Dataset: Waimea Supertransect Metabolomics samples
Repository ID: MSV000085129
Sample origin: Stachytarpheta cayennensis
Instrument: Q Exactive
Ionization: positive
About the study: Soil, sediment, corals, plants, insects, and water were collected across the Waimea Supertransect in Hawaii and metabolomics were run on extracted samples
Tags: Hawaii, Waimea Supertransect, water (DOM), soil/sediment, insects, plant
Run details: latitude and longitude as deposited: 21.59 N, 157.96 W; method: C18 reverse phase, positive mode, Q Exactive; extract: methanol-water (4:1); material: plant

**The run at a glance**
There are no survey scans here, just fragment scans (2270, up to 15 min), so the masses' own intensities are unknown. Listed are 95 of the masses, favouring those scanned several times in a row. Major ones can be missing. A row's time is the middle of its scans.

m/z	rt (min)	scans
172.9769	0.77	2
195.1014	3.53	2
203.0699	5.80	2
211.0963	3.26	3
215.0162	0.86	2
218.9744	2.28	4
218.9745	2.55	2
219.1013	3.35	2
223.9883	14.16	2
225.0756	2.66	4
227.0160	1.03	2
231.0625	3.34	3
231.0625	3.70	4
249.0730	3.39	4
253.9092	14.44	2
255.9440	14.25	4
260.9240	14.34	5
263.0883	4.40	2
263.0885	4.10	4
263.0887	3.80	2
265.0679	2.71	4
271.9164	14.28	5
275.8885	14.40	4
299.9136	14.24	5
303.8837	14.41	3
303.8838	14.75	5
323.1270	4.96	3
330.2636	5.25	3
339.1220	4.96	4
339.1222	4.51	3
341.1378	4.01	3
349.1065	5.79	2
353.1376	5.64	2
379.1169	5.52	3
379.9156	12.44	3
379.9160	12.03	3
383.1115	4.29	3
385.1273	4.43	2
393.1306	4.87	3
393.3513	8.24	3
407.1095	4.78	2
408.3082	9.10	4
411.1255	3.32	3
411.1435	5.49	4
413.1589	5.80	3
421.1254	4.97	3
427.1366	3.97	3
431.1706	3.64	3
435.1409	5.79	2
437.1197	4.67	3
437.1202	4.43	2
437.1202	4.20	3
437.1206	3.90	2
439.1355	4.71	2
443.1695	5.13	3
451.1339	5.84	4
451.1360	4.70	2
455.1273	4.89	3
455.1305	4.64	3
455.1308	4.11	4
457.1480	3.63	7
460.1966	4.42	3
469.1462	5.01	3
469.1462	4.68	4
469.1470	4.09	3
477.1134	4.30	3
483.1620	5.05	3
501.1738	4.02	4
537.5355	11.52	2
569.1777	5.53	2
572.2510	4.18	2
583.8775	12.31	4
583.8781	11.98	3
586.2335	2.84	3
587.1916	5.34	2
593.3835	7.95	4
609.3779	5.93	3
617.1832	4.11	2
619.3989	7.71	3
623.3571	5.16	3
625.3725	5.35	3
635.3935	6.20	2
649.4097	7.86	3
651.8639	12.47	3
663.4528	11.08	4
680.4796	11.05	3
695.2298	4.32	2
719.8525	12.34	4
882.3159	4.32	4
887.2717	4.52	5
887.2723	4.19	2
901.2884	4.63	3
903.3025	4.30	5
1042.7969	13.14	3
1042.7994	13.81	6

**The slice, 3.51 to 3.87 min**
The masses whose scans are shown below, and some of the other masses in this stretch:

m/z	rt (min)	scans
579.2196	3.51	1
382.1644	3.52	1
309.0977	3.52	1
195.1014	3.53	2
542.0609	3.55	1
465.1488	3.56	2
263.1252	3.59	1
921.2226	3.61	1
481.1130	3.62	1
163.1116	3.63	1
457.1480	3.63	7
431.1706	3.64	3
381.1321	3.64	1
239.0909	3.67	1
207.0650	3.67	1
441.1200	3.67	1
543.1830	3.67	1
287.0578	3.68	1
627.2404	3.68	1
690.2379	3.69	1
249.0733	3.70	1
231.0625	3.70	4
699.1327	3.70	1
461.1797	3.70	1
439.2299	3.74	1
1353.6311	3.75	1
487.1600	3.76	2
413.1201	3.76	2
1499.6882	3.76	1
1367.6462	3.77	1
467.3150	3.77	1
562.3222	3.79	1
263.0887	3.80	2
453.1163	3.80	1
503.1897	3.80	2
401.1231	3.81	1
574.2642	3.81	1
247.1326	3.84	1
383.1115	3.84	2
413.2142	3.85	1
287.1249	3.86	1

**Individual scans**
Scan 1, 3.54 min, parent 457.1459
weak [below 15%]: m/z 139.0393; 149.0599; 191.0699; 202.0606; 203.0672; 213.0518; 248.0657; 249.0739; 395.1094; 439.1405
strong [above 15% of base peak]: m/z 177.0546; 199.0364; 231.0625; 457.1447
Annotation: Best ion formula, uncertain: C22H26NaO9+. Another ion of the same compound would help confirm this.
Peak assignments:
149.0599 = C9H9O2+
177.0546 = C10H9O3+
191.0699 = C11H11O3+
199.0364 = C10H8NaO3+
203.0672 = C10H12NaO3+
213.0518 = C11H10NaO3+
231.0625 = C11H12NaO4+
457.1447 = C22H26NaO9+ precursor

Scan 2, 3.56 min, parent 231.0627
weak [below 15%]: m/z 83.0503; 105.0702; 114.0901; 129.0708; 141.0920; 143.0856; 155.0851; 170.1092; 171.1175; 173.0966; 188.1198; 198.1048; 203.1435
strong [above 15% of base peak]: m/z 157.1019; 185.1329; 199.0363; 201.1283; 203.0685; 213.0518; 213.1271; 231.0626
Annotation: Likely formula C11H12O4 ([M+Na]+, ion C11H12NaO4+).

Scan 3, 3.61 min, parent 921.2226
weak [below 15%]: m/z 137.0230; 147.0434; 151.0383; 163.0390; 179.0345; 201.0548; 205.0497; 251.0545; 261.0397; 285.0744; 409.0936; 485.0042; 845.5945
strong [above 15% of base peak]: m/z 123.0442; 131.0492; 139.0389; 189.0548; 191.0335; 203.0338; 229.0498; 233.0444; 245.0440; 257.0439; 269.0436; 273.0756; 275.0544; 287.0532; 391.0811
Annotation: Low-mass fragments fit 139.0389 C7H7O3+, 123.0442 C7H7O2+.

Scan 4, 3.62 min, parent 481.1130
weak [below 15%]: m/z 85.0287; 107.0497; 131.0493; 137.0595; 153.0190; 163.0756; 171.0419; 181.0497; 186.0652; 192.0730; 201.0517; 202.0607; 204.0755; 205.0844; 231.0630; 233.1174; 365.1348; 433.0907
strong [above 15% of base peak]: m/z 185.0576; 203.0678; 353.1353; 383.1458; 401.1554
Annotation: Unknown.

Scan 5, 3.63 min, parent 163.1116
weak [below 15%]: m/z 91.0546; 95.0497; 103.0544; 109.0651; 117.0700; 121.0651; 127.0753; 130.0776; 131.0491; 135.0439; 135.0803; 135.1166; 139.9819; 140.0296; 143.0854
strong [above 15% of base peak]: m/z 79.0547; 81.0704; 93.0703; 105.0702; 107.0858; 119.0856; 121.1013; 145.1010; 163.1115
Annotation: Ion formula C11H15O+; adduct and structure open.
Peak assignments:
79.0547 = C6H7+ (C5H8O lost)
81.0704 = C6H9+ (C5H6O lost)
91.0546 = C7H7+ (C4H8O lost)
93.0703 = C7H9+ (C4H6O lost)
95.0497 = C6H7O+ (C5H8 lost)
103.0544 = C8H7+ (C3H8O lost)
105.0702 = C8H9+ (C3H6O lost)
107.0858 = C8H11+ (C3H4O lost)
109.0651 = C7H9O+ (C4H6 lost)
117.0700 = C9H9+ (C2H6O lost)
119.0856 = C9H11+ (C2H4O lost)
121.0651 = C8H9O+ (C3H6 lost)
121.1013 = C9H13+ (C2H2O lost)
135.0803 = C9H11O+ (C2H4 lost)
135.1166 = C10H15+ (CO lost)
145.1010 = C11H13+ (H2O lost)
163.1115 = C11H15O+ precursor

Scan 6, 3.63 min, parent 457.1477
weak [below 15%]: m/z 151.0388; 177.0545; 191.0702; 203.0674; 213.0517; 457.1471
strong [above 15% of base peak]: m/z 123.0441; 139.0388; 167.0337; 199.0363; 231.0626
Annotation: Low-mass fragments fit 139.0388 C7H7O3+, 123.0441 C7H7O2+. Candidate ion formulas, none certain: C23H22N4NaO5+, score 0.10.

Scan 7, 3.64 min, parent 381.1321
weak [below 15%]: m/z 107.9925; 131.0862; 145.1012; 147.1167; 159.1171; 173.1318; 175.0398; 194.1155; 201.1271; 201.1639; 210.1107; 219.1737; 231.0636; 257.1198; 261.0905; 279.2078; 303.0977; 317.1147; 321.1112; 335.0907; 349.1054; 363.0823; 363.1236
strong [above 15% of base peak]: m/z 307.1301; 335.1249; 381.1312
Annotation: Precursor loses H2O to 363.1236, C2H6O to 335.0907, C2H4O2 to 321.1112. Low-mass fragments fit 159.1171 C12H15+, 147.1167 C11H15+, 145.1012 C11H13+, 131.0862 C10H11+.

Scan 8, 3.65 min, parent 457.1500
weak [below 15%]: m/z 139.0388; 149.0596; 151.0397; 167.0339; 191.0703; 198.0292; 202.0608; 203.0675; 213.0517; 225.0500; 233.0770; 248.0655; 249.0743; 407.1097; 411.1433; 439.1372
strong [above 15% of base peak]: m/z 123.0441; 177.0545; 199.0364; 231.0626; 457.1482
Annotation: Low-mass fragments fit 139.0388 C7H7O3+, 123.0441 C7H7O2+.

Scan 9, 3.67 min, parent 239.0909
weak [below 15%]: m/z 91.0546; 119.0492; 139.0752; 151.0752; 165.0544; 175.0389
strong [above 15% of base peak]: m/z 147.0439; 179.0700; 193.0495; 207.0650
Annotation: Likely formula C12H14O5 ([M+H]+, ion C12H15O5+).
Candidates for C12H14O5 [M+H]+, with the chance of each:
COC(=O)C1=C(C(=O)OC)C2(C)OC1C=C2C 0.06
COC(=O)C1=COC(OC)C2C(C)=CC(=O)C12 (in silico) 0.04
CCC12C=CC(O1)C(C(=O)OC)=C2C(=O)OC 0.04
something else 0.86
Peak assignments:
91.0546 = C7H7+ (C5H8O5 lost)
119.0492 = C8H7O+ (C4H8O4 lost)
139.0752 = C8H11O2+ (C4H4O3 lost)
147.0439 = C9H7O2+ (C3H8O3 lost)
151.0752 = C9H11O2+ (C3H4O3 lost)
175.0389 = C10H7O3+
179.0700 = C10H11O3+ (C2H4O2 lost)
193.0495 = C10H9O4+ (C2H6O lost)
207.0650 = C11H11O4+ (CH4O lost)

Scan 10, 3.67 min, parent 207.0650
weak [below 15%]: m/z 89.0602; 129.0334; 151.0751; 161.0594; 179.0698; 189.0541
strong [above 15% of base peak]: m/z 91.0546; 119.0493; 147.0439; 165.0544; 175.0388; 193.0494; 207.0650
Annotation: Ion formula C11H11O4+; adduct and structure open.
Peak assignments:
91.0546 = C7H7+ (C4H4O4 lost)
119.0493 = C8H7O+ (C3H4O3 lost)
147.0439 = C9H7O2+ (C2H4O2 lost)
151.0751 = C9H11O2+ (C2O2 lost)
161.0594 = C10H9O2+ (CH2O2 lost)
165.0544 = C9H9O3+ (C2H2O lost)
175.0388 = C10H7O3+ (CH4O lost)
179.0698 = C10H11O3+ (CO lost)
193.0494 = C10H9O4+ (CH2 lost)
207.0650 = C11H11O4+ precursor

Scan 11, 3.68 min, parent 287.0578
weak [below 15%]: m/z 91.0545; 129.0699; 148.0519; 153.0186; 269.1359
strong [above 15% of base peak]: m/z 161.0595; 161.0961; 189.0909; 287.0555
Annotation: Best ion formula, uncertain: C12H15O6S+.
Peak assignments:
91.0545 = C7H7+ (C5H8O6S lost)
153.0186 = C7H5O4+ (C5H10O2S lost)
161.0595 = C10H9O2+ (C2H6O4S lost)
161.0961 = C11H13O+ (CH2O5S lost)
189.0909 = C12H13O2+ (H2O4S lost)
287.0555 = C12H15O6S+ precursor

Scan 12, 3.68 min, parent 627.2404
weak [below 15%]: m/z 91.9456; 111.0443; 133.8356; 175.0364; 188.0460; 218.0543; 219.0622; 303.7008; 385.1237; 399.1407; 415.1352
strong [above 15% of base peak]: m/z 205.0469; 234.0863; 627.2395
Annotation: Tentatively COc1cc(C(O)C(CO)Oc2ccc(C(O)C(CO)Oc3c(OC)cc(CCCO)cc3OC)cc2OC)ccc1O or a related isomer (C31H40O12, [M+Na]+).
Candidates for C31H40O12 [M+Na]+, with the chance of each:
COc1cc(C(O)C(CO)Oc2ccc(C(O)C(CO)Oc3c(OC)cc(CCCO)cc3OC)cc2OC)ccc1O 0.41
something else 0.59
Peak assignments:
175.0364 = C8H8NaO3+
205.0469 = C9H10NaO4+
219.0622 = C10H12NaO4+
234.0863 = C11H15NaO4+•
399.1407 = C20H24NaO7+
627.2395 = C31H40NaO12+ precursor

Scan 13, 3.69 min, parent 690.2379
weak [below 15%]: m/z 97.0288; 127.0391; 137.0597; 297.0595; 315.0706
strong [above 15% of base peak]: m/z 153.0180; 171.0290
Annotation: Tentatively COc1cc(C2OCC3C(c4ccc(OC5OC(COC(=O)c6cc(O)c(O)c(O)c6)C(O)C(O)C5O)c(OC)c4)OCC23)ccc1O or a related isomer (C33H36O15, [M+NH4]+). Likely class: Lignan glycosides.
Peak assignments:
97.0288 = C5H5O2+
127.0391 = C6H7O3+
137.0597 = C8H9O2+
153.0180 = C7H5O4+
171.0290 = C7H7O5+
315.0706 = C13H15O9+

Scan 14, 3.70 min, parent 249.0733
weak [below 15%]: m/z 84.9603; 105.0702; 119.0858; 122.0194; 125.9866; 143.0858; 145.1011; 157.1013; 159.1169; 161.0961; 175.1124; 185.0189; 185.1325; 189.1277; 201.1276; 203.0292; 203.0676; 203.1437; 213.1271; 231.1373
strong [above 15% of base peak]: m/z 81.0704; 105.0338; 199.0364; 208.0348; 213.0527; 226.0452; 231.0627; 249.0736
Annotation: Best ion formula, uncertain: C11H14NaO5+.
Peak assignments:
81.0704 = C6H9+ (C5H5NaO5 lost)
105.0338 = C7H5O+ (C4H9NaO4 lost)
105.0702 = C8H9+ (C3H5NaO5 lost)
119.0858 = C9H11+ (C2H3NaO5 lost)
203.0676 = C10H12NaO3+ (CH2O2 lost)
208.0348 = C8H9NaO5+•
231.0627 = C11H12NaO4+ (H2O lost)
249.0736 = C11H14NaO5+ precursor

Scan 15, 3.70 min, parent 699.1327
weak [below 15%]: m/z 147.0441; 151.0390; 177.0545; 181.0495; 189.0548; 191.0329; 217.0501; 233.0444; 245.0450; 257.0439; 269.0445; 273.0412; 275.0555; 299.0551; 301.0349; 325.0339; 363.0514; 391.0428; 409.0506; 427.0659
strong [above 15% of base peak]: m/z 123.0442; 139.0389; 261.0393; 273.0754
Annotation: Low-mass fragments fit 139.0389 C7H7O3+, 123.0442 C7H7O2+.

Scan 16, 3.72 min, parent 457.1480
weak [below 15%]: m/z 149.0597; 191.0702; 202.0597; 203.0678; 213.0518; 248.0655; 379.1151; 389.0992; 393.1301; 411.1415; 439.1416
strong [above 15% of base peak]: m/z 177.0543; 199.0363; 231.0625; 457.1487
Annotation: Candidate ion formulas, none certain: C22H26NaO9+, score 0.12.

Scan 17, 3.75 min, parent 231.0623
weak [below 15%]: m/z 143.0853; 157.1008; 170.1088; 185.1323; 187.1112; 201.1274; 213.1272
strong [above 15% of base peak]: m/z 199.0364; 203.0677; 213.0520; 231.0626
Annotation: Likely formula C11H12O4 ([M+Na]+, ion C11H12NaO4+). This scan alone may not settle the call.
Peak assignments:
199.0364 = C10H8NaO3+ (CH4O lost)
203.0677 = C10H12NaO3+ (CO lost)
213.0520 = C11H10NaO3+ (H2O lost)
231.0626 = C11H12NaO4+ precursor

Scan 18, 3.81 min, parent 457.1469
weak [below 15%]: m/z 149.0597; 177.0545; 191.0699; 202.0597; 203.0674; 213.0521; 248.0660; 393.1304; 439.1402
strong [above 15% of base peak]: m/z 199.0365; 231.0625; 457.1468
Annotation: Likely formula C22H26O9 ([M+Na]+, ion C22H26NaO9+). This scan alone may not settle the call.
Candidates for C22H26O9 [M+Na]+, with the chance of each:
COc1cc(C(=O)C(CO)Oc2c(OC)cc(C=CCO)cc2OC)cc(OC)c1O (in silico) 0.10
COc1cc(C(O)C(CO)Oc2c(OC)cc(C=CCO)cc2OC)cc2c1OCO2 (in silico) 0.04
something else 0.86
Peak assignments:
149.0597 = C9H9O2+
177.0545 = C10H9O3+
191.0699 = C11H11O3+
199.0365 = C10H8NaO3+
203.0674 = C10H12NaO3+
213.0521 = C11H10NaO3+
231.0625 = C11H12NaO4+
457.1468 = C22H26NaO9+ precursor

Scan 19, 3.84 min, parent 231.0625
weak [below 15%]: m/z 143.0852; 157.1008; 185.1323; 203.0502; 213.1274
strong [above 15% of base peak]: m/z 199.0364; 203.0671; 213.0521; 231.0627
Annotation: Best ion formula, uncertain: C11H12NaO4+.
Peak assignments:
199.0364 = C10H8NaO3+ (CH4O lost)
213.0521 = C11H10NaO3+ (H2O lost)
231.0627 = C11H12NaO4+ precursor

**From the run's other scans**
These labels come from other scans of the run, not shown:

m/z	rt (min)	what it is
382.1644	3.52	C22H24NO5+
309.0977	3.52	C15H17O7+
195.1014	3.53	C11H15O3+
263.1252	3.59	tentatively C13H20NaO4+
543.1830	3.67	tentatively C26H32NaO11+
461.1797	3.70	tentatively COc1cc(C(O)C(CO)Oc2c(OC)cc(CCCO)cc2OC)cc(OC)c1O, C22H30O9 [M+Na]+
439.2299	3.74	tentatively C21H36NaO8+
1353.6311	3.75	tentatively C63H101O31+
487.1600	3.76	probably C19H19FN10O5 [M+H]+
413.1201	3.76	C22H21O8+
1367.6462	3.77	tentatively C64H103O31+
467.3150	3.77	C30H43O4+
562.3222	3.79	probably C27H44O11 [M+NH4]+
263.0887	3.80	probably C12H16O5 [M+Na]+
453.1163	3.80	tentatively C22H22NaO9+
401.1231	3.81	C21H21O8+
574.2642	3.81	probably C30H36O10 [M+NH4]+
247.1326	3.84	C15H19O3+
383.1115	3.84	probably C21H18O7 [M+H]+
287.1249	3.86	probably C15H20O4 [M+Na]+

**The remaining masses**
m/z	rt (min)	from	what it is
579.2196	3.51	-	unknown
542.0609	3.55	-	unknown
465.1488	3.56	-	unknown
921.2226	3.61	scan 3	unknown
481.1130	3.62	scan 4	unknown
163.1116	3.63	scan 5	C11H15O+
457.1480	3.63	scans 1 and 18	probably C22H26O9 [M+Na]+
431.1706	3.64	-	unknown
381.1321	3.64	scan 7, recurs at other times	unknown (perhaps background, or a peak's tail)
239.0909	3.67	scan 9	probably C12H14O5 [M+H]+
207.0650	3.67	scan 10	C11H11O4+
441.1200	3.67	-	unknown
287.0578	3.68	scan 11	tentatively C12H15O6S+
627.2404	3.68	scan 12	tentatively COc1cc(C(O)C(CO)Oc2ccc(C(O)C(CO)Oc3c(OC)cc(CCCO)cc3OC)cc2OC)ccc1O or an isomer, C31H40O12 [M+Na]+
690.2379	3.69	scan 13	tentatively COc1cc(C2OCC3C(c4ccc(OC5OC(COC(=O)c6cc(O)c(O)c(O)c6)C(O)C(O)C5O)c(OC)c4)OCC23)ccc1O or an isomer, C33H36O15 [M+NH4]+
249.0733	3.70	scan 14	tentatively C11H14NaO5+
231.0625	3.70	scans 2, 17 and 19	probably C11H12O4 [M+Na]+
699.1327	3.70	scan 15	unknown
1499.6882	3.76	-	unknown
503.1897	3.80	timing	probably [2M+Na]+ of the molecule that gives 263.0887 (C12H16O5)
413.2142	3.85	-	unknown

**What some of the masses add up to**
- At 3.80 min, 2 masses probably come from one molecule, C12H16O5: 263.0887 [M+Na]+ and 503.1897 [2M+Na]+.